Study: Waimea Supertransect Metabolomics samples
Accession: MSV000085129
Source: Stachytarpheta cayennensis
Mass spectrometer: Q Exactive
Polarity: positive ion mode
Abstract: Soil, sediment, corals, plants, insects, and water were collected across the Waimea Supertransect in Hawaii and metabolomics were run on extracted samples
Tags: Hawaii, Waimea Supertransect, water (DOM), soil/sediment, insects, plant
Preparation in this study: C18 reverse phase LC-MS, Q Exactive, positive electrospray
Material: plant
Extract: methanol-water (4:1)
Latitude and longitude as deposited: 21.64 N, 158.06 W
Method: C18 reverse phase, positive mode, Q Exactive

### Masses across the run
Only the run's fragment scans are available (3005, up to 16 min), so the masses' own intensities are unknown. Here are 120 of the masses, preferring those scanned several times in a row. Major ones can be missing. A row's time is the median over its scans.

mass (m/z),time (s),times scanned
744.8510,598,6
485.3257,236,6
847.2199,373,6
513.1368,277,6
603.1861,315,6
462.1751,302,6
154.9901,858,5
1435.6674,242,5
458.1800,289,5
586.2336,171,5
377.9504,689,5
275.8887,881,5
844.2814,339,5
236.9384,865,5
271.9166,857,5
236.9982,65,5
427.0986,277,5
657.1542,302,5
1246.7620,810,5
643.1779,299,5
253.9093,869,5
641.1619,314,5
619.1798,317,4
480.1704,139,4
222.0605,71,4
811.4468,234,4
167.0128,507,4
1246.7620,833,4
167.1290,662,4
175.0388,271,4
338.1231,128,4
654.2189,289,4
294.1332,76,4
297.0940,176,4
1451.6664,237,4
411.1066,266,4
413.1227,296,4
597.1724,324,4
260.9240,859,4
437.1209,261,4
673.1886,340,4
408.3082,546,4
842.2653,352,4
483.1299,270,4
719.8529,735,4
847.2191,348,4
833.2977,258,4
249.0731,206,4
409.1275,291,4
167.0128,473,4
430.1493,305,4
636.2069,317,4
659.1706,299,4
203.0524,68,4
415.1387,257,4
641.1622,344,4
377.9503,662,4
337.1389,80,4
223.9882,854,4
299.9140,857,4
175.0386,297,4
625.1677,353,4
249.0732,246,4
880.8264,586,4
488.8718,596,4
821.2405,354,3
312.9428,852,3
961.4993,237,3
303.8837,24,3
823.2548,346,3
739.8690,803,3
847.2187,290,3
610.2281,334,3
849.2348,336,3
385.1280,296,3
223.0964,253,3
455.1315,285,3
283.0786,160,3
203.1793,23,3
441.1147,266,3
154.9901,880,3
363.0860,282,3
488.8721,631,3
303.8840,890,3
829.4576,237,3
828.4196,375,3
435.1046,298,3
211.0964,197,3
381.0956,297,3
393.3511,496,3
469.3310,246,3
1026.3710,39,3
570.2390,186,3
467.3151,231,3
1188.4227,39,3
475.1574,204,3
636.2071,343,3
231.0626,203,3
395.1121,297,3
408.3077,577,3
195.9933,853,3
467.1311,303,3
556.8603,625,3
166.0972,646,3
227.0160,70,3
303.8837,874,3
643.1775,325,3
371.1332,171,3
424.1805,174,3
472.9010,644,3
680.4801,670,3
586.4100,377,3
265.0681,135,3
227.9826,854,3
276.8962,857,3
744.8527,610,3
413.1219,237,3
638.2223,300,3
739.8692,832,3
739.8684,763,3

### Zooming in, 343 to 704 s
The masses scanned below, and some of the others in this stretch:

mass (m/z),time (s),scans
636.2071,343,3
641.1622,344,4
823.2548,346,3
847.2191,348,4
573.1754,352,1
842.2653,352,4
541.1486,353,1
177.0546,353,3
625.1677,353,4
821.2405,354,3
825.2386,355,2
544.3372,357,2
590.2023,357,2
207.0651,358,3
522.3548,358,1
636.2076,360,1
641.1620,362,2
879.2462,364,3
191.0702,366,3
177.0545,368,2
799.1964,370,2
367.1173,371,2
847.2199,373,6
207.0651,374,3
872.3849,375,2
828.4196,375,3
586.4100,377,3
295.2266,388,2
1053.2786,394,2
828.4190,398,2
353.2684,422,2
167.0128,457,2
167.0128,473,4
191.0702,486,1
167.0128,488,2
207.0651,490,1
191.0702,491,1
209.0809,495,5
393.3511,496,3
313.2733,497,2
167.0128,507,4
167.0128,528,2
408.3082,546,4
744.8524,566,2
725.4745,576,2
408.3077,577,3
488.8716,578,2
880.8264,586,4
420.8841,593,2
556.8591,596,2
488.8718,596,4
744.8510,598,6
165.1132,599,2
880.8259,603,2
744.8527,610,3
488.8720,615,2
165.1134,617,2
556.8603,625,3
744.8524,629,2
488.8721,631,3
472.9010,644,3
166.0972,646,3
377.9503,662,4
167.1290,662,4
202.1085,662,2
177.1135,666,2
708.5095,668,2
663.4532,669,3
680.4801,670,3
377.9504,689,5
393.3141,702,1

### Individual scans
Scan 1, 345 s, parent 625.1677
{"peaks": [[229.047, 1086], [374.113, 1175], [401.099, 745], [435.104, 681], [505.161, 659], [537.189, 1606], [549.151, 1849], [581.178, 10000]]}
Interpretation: Ion formula probably C33H30NaO11+. Another ion of the same compound would help confirm this. (p = 0.59).
Assigned peaks:
229.047 C11H10NaO4+
374.113 C21H19NaO5+•
401.099 C22H18NaO6+
435.104 C22H20NaO8+
537.189 C31H30NaO7+ loss of C2O4
549.151 C31H26NaO8+ loss of C2H4O3
581.178 C32H30NaO9+ loss of CO2

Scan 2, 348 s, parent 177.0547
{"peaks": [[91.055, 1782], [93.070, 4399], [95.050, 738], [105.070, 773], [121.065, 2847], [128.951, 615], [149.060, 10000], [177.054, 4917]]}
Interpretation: Composition C10H9O3+; not identified further. (p = 1.00). Class: Benzofurans.
Assigned peaks:
91.055 C7H7+ loss of C3H2O3
93.070 C7H9+ loss of C3O3
95.050 C6H7O+ loss of C4H2O2
105.070 C8H9+ loss of C2O3
121.065 C8H9O+ loss of C2O2
149.060 C9H9O2+ loss of CO
177.054 C10H9O3+ (precursor)

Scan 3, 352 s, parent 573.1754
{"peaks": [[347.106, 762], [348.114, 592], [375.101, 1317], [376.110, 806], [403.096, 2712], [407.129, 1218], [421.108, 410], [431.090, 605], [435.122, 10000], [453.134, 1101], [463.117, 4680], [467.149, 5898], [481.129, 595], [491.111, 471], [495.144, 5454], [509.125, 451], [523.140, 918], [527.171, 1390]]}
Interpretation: Ion C32H29O10+, likely [M+H]+ of C32H28O10; structure open. (p = 0.74).
Assigned peaks:
375.101 C26H15O3+
407.129 C27H19O4+
421.108 C27H17O5+
435.122 C28H19O5+
453.134 C28H21O6+
463.117 C29H19O6+
467.149 C29H23O6+
481.129 C29H21O7+ loss of C3H8O3
495.144 C30H23O7+ loss of C2H6O3
509.125 C30H21O8+
523.140 C31H23O8+
527.171 C31H27O8+ loss of CH2O2

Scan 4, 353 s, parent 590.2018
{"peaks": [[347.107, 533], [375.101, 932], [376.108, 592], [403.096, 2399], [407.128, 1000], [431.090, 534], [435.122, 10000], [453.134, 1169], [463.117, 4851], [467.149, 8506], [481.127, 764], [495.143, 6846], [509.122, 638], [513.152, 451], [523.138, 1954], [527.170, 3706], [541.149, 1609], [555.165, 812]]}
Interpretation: Appears at about the same time as scan 3, and together they fit one molecule, C32H28O10, as [M+H]+ there and [M+NH4]+ here. The ion is then C32H32NO10+.
Assigned peaks:
347.107 C25H15O2+
407.128 C27H19O4+
453.134 C28H21O6+
463.117 C29H19O6+
467.149 C29H23O6+
495.143 C30H23O7+
523.138 C31H23O8+
527.170 C31H27O8+ loss of CH5NO2
541.149 C31H25O9+
555.165 C32H27O9+ loss of H2O + NH3

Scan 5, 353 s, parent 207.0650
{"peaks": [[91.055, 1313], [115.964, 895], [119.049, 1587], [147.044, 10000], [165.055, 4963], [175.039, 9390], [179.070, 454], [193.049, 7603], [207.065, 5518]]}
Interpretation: Composition C11H11O4+; not identified further. (p = 1.00).
Assigned peaks:
91.055 C7H7+
119.049 C8H7O+ loss of C3H4O3
147.044 C9H7O2+ loss of C2H4O2
165.055 C9H9O3+ loss of C2H2O
175.039 C10H7O3+ loss of CH4O
179.070 C10H11O3+ loss of CO
193.049 C10H9O4+ loss of CH2
207.065 C11H11O4+ (precursor)

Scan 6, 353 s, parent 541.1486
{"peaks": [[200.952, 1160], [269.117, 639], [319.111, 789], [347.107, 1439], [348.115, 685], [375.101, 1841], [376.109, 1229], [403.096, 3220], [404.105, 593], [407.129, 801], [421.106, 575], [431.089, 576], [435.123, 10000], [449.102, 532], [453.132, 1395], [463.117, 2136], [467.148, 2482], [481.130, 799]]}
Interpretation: Ion formula probably C31H25O9+. (p = 0.70).
Assigned peaks:
269.117 C17H17O3+
347.107 C25H15O2+
375.101 C26H15O3+
403.096 C27H15O4+
407.129 C27H19O4+
435.123 C28H19O5+
449.102 C28H17O6+ loss of C3H8O3
463.117 C29H19O6+ loss of C2H6O3
467.148 C29H23O6+ loss of C2H2O3
481.130 C29H21O7+ loss of C2H4O2

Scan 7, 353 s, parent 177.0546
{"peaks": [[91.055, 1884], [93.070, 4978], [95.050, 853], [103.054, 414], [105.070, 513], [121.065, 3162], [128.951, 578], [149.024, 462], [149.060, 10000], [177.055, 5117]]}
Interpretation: Composition C10H9O3+; not identified further. (p = 1.00). Class: Benzofurans.
Assigned peaks:
91.055 C7H7+ loss of C3H2O3
93.070 C7H9+ loss of C3O3
95.050 C6H7O+ loss of C4H2O2
103.054 C8H7+ loss of C2H2O3
105.070 C8H9+ loss of C2O3
121.065 C8H9O+ loss of C2O2
149.024 C8H5O3+ loss of C2H4
149.060 C9H9O2+ loss of CO
177.055 C10H9O3+ (precursor)

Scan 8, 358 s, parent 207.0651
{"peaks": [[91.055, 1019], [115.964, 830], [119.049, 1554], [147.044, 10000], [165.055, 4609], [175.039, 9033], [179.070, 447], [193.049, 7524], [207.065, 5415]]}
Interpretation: Composition C11H11O4+; not identified further. (p = 1.00).
Assigned peaks:
91.055 C7H7+
119.049 C8H7O+ loss of C3H4O3
147.044 C9H7O2+ loss of C2H4O2
165.055 C9H9O3+ loss of C2H2O
175.039 C10H7O3+ loss of CH4O
179.070 C10H11O3+ loss of CO
193.049 C10H9O4+ loss of CH2
207.065 C11H11O4+ (precursor)

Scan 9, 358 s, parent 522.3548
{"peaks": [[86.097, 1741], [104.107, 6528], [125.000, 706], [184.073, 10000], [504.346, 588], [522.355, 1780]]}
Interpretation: LPC 18:1, C26H52NO7P, [M+H]+; lysophosphatidylcholine by its class-specific fragments.
Assigned peaks:
86.097 C5H12N+
104.107 C5H14NO+
125.000 C2H6O4P+
184.073 C5H15NO4P+
504.346 C26H51NO6P+ loss of H2O
522.355 C26H53NO7P+ (precursor)

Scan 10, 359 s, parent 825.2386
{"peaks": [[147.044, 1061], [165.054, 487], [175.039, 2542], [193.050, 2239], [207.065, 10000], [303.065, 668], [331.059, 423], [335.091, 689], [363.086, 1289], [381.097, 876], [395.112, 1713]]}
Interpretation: Ion formula probably C44H41O16+. (p = 0.66).
Assigned peaks:
147.044 C9H7O2+
165.054 C9H9O3+
175.039 C10H7O3+
193.050 C10H9O4+
207.065 C11H11O4+
303.065 C19H11O4+
335.091 C20H15O5+
363.086 C21H15O6+
381.097 C21H17O7+
395.112 C22H19O7+

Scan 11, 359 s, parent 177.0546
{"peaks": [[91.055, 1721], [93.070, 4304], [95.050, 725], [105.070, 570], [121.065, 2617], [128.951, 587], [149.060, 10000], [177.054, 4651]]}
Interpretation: Composition C10H9O3+; not identified further. (p = 1.00). Class: Benzofurans.
Assigned peaks:
91.055 C7H7+ loss of C3H2O3
93.070 C7H9+ loss of C3O3
95.050 C6H7O+ loss of C4H2O2
105.070 C8H9+ loss of C2O3
121.065 C8H9O+ loss of C2O2
149.060 C9H9O2+ loss of CO
177.054 C10H9O3+ (precursor)

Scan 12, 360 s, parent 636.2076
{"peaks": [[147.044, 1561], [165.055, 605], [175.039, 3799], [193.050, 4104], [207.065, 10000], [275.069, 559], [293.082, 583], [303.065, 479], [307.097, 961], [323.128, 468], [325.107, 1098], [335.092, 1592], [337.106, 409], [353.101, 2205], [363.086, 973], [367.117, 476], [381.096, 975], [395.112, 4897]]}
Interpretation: Ion C33H34NO12+, likely [M+NH4]+ of C33H30O12; structure open. (p = 0.83).
Assigned peaks:
147.044 C9H7O2+
165.055 C9H9O3+
175.039 C10H7O3+
193.050 C10H9O4+
207.065 C11H11O4+
293.082 C18H13O4+
303.065 C19H11O4+
307.097 C19H15O4+
323.128 C20H19O4+
325.107 C19H17O5+
335.092 C20H15O5+
337.106 C20H17O5+
353.101 C20H17O6+
367.117 C21H19O6+
395.112 C22H19O7+

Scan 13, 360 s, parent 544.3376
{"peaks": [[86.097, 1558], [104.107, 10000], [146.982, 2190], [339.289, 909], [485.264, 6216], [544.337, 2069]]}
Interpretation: Elutes with scan 9, and the two masses fit one molecule, C26H52NO7P, as [M+H]+ there and [M+Na]+ here. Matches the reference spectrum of LPC 18:1: C26H52NO7P, ion [M+Na]+. (lysophosphatidylcholine).
Assigned peaks:
86.097 C5H12N+
104.107 C5H14NO+
146.982 C2H5NaO4P+
485.264 C23H43NaO7P+ loss of C3H9N
544.337 C26H52NNaO7P+ (precursor)

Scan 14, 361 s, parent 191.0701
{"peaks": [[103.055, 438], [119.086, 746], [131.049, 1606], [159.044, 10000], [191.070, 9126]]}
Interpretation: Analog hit: Sinapyl alcohol | COc1cc(C=CCO)cc(OC)c1O | [M+H-H2O]+ | delta -2.0157 | -H2. 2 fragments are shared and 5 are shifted. Ion formula C11H11O3+. The formula is firmer than the structure.
Assigned peaks:
103.055 C8H7+ loss of C3H4O3
119.086 C9H11+ loss of C2O3
131.049 C9H7O+ loss of C2H4O2
159.044 C10H7O2+ loss of CH4O
191.070 C11H11O3+ (precursor)

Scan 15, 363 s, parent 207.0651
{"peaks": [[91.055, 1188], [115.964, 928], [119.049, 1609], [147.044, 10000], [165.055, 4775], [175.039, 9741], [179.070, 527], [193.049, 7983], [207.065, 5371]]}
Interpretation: Composition C11H11O4+; not identified further. (p = 1.00).
Assigned peaks:
91.055 C7H7+
119.049 C8H7O+ loss of C3H4O3
147.044 C9H7O2+ loss of C2H4O2
165.055 C9H9O3+ loss of C2H2O
175.039 C10H7O3+ loss of CH4O
179.070 C10H11O3+ loss of CO
193.049 C10H9O4+ loss of CH2
207.065 C11H11O4+ (precursor)

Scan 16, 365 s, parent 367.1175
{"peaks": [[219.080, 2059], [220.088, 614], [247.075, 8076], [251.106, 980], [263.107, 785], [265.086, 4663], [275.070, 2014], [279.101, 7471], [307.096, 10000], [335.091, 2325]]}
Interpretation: Ion C21H19O6+, likely [M+H]+ of C21H18O6; structure open. (p = 0.74).
Assigned peaks:
219.080 C16H11O+
247.075 C17H11O2+
263.107 C18H15O2+
265.086 C17H13O3+
275.070 C18H11O3+ loss of C3H8O3
279.101 C18H15O3+ loss of C3H4O3
307.096 C19H15O4+ loss of C2H4O2
335.091 C20H15O5+ loss of CH4O

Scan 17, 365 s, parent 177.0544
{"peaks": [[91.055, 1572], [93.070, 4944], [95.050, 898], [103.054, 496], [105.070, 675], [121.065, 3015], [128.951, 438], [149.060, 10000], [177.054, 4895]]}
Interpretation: Composition C10H9O3+; not identified further. (p = 1.00). Class: Benzofurans.
Assigned peaks:
91.055 C7H7+ loss of C3H2O3
93.070 C7H9+ loss of C3O3
95.050 C6H7O+ loss of C4H2O2
103.054 C8H7+ loss of C2H2O3
105.070 C8H9+ loss of C2O3
121.065 C8H9O+ loss of C2O2
149.060 C9H9O2+ loss of CO
177.054 C10H9O3+ (precursor)

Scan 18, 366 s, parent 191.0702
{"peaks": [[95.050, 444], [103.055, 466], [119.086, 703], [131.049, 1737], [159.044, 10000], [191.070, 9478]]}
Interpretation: Level 3: related to the [M+H-H2O]+ ion of Sinapyl alcohol, COc1cc(C=CCO)cc(OC)c1O, with -H2 (-2.0157 Da). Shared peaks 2, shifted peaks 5. Ion formula C11H11O3+. The link is tentative.
Assigned peaks:
95.050 C6H7O+ loss of C5H4O2
103.055 C8H7+ loss of C3H4O3
119.086 C9H11+ loss of C2O3
131.049 C9H7O+ loss of C2H4O2
159.044 C10H7O2+ loss of CH4O
191.070 C11H11O3+ (precursor)

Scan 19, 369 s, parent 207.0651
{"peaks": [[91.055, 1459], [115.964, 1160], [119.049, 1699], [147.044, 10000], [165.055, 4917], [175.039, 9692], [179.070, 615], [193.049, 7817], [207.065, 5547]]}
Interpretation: Composition C11H11O4+; not identified further. (p = 1.00).
Assigned peaks:
91.055 C7H7+
119.049 C8H7O+ loss of C3H4O3
147.044 C9H7O2+ loss of C2H4O2
165.055 C9H9O3+ loss of C2H2O
175.039 C10H7O3+ loss of CH4O
179.070 C10H11O3+ loss of CO
193.049 C10H9O4+ loss of CH2
207.065 C11H11O4+ (precursor)

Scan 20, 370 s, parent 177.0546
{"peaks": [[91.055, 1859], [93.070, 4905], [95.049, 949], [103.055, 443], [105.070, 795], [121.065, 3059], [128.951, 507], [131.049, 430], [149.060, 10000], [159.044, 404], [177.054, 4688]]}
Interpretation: Composition C10H9O3+; not identified further. (p = 1.00). Class: Benzofurans.
Assigned peaks:
91.055 C7H7+ loss of C3H2O3
93.070 C7H9+ loss of C3O3
95.049 C6H7O+ loss of C4H2O2
103.055 C8H7+ loss of C2H2O3
105.070 C8H9+ loss of C2O3
121.065 C8H9O+ loss of C2O2
131.049 C9H7O+ loss of CH2O2
149.060 C9H9O2+ loss of CO
159.044 C10H7O2+ loss of H2O
177.054 C10H9O3+ (precursor)

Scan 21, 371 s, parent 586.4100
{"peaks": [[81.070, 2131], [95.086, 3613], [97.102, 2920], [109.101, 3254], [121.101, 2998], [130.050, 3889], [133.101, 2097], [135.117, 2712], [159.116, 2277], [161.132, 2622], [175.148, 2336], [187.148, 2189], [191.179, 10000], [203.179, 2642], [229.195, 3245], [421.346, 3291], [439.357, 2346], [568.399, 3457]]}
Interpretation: Composition C35H56NO6+; not identified further. (p = 0.98).
Assigned peaks:
81.070 C6H9+
95.086 C7H11+
97.102 C7H13+
109.101 C8H13+
121.101 C9H13+
130.050 C5H8NO3+
133.101 C10H13+
135.117 C10H15+
159.116 C12H15+
161.132 C12H17+
175.148 C13H19+
187.148 C14H19+
191.179 C14H23+
203.179 C15H23+
229.195 C17H25+
421.346 C30H45O+
439.357 C30H47O2+

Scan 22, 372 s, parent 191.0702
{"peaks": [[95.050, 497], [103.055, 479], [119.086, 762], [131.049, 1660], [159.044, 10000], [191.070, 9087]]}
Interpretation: Composition C11H11O3+; not identified further. (p = 1.00).
Assigned peaks:
95.050 C6H7O+ loss of C5H4O2
103.055 C8H7+ loss of C3H4O3
119.086 C9H11+ loss of C2O3
131.049 C9H7O+ loss of C2H4O2
159.044 C10H7O2+ loss of CH4O
191.070 C11H11O3+ (precursor)

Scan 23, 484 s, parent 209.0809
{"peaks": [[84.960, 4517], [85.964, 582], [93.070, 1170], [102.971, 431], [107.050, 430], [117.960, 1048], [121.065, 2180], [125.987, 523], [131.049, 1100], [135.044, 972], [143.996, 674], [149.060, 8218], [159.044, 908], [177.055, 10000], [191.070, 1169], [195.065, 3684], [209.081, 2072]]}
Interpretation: Composition C11H13O4+; not identified further. (p = 1.00).
Assigned peaks:
93.070 C7H9+
107.050 C7H7O+
121.065 C8H9O+ loss of C3H4O3
131.049 C9H7O+ loss of C2H6O3
135.044 C8H7O2+ loss of C3H6O2
149.060 C9H9O2+ loss of C2H4O2
159.044 C10H7O2+
177.055 C10H9O3+ loss of CH4O
191.070 C11H11O3+ loss of H2O
195.065 C10H11O4+ loss of CH2
209.081 C11H13O4+ (precursor)

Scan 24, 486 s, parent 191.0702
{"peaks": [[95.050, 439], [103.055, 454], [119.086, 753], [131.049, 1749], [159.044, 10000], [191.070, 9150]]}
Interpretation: Composition C11H11O3+; not identified further. (p = 1.00).
Assigned peaks:
95.050 C6H7O+ loss of C5H4O2
103.055 C8H7+ loss of C3H4O3
119.086 C9H11+ loss of C2O3
131.049 C9H7O+ loss of C2H4O2
159.044 C10H7O2+ loss of CH4O
191.070 C11H11O3+ (precursor)

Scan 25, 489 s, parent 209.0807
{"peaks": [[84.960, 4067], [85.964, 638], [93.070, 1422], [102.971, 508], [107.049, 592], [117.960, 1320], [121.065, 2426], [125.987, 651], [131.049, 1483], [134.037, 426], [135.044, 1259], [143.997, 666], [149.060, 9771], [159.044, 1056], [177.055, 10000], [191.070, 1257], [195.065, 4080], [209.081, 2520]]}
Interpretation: Composition C11H13O4+; not identified further. (p = 1.00).
Assigned peaks:
93.070 C7H9+
107.049 C7H7O+
121.065 C8H9O+ loss of C3H4O3
131.049 C9H7O+ loss of C2H6O3
135.044 C8H7O2+ loss of C3H6O2
149.060 C9H9O2+ loss of C2H4O2
159.044 C10H7O2+
177.055 C10H9O3+ loss of CH4O
191.070 C11H11O3+ loss of H2O
195.065 C10H11O4+ loss of CH2
209.081 C11H13O4+ (precursor)

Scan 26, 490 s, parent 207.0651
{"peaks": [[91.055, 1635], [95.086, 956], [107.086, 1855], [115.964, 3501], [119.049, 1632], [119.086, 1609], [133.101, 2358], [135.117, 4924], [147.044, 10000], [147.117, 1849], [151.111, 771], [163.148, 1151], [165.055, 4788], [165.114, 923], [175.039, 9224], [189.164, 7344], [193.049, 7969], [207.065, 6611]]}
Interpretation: Composition C11H11O4+; not identified further. (p = 0.98).
Assigned peaks:
91.055 C7H7+
107.086 C8H11+ loss of C3O4
119.049 C8H7O+ loss of C3H4O3
119.086 C9H11+ loss of C2O4
147.044 C9H7O2+ loss of C2H4O2
165.055 C9H9O3+ loss of C2H2O
175.039 C10H7O3+ loss of CH4O
193.049 C10H9O4+ loss of CH2
207.065 C11H11O4+ (precursor)

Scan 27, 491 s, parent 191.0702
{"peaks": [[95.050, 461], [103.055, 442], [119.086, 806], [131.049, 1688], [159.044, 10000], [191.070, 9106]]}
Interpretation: Composition C11H11O3+; not identified further. (p = 1.00).
Assigned peaks:
95.050 C6H7O+ loss of C5H4O2
103.055 C8H7+ loss of C3H4O3
119.086 C9H11+ loss of C2O3
131.049 C9H7O+ loss of C2H4O2
159.044 C10H7O2+ loss of CH4O
191.070 C11H11O3+ (precursor)

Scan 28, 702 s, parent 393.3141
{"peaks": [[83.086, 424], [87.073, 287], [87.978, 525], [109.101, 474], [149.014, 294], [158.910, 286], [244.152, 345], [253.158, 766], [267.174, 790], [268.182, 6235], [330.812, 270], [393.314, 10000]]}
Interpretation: Ion formula probably C28H41O+. A better scan would help confirm this.

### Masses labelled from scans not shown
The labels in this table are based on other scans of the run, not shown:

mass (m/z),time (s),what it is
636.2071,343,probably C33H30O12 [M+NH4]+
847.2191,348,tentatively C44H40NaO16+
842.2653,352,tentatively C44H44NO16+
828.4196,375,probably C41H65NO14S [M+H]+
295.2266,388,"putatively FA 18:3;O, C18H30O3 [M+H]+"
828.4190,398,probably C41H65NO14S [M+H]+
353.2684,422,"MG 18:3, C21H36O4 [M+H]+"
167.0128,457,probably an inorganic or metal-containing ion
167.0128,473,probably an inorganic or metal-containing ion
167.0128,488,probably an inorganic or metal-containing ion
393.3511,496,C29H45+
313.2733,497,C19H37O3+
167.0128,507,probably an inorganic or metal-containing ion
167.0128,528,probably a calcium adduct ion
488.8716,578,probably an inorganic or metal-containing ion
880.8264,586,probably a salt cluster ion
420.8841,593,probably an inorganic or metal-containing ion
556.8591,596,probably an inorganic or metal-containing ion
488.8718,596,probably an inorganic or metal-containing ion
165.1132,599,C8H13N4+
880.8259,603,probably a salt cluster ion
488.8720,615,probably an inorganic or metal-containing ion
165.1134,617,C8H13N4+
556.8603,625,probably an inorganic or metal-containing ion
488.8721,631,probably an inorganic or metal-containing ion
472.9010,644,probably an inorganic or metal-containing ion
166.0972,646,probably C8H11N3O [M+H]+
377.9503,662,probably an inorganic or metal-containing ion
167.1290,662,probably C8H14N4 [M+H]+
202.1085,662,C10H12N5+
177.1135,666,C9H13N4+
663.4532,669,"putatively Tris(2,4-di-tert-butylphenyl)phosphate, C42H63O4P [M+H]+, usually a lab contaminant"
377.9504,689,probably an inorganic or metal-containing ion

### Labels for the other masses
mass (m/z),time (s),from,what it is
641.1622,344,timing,probably [M+Na]+ of the molecule that gives 636.2071 (C33H30O12)
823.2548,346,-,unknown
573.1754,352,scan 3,probably C32H28O10 [M+H]+
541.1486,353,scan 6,tentatively C31H25O9+
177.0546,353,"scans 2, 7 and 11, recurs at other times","C10H9O3+ (perhaps background, or a peak's tail)"
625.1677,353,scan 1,tentatively C33H30NaO11+
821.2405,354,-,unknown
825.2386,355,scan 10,tentatively C44H41O16+
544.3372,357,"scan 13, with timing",probably [M+Na]+ of the molecule that gives 522.3548 (LPC 18:1)
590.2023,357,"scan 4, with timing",probably [M+NH4]+ of the molecule that gives 573.1754 (C32H28O10)
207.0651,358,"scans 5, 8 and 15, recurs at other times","C11H11O4+ (perhaps background, or a peak's tail)"
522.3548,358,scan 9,"LPC 18:1, C26H52NO7P [M+H]+"
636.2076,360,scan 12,probably C33H30O12 [M+NH4]+
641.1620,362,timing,probably [M+Na]+ of the molecule that gives 636.2076 (C33H30O12)
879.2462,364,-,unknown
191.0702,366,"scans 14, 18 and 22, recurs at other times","C11H11O3+ (perhaps background, or a peak's tail)"
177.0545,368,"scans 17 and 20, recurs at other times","C10H9O3+ (perhaps background, or a peak's tail)"
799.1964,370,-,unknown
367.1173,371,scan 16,probably C21H18O6 [M+H]+
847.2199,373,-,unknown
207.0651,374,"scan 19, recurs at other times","C11H11O4+ (perhaps background, or a peak's tail)"
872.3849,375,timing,probably [M+2Na-H]+ of the molecule that gives 828.4196 (C41H65NO14S)
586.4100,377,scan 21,C35H56NO6+
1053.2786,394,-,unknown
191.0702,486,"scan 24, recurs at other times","C11H11O3+ (perhaps background, or a peak's tail)"
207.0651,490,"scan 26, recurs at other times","C11H11O4+ (perhaps background, or a peak's tail)"
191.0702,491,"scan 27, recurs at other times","C11H11O3+ (perhaps background, or a peak's tail)"
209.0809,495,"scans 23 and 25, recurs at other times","C11H13O4+ (perhaps background, or a peak's tail)"
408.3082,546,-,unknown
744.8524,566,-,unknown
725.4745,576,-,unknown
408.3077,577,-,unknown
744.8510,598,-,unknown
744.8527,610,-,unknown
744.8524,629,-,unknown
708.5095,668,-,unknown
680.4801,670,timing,"probably [M+NH4]+ of the molecule that gives 663.4532 (putatively Tris(2,4-di-tert-butylphenyl)phosphate), usually a lab contaminant"
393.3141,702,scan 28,tentatively C28H41O+

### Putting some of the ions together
- At 343 s, 2 masses probably come from one molecule, C33H30O12: 636.2071 [M+NH4]+ and 641.1622 [M+Na]+.
- At 352 s, 2 masses probably come from one molecule, C32H28O10: 573.1754 [M+H]+ and 590.2023 [M+NH4]+.
- At 358 s, 2 masses probably come from one molecule, LPC 18:1 (C26H52NO7P): 522.3548 [M+H]+ and 544.3372 [M+Na]+.
- At 360 s, 2 masses probably come from one molecule, C33H30O12: 636.2076 [M+NH4]+ and 641.1620 [M+Na]+.
- At 375 s, 2 masses probably come from one molecule, C41H65NO14S: 828.4196 [M+H]+ and 872.3849 [M+2Na-H]+.
- At 669 s, 2 masses probably come from one molecule, putatively Tris(2,4-di-tert-butylphenyl)phosphate (C42H63O4P), usually a lab contaminant: 663.4532 [M+H]+ and 680.4801 [M+NH4]+.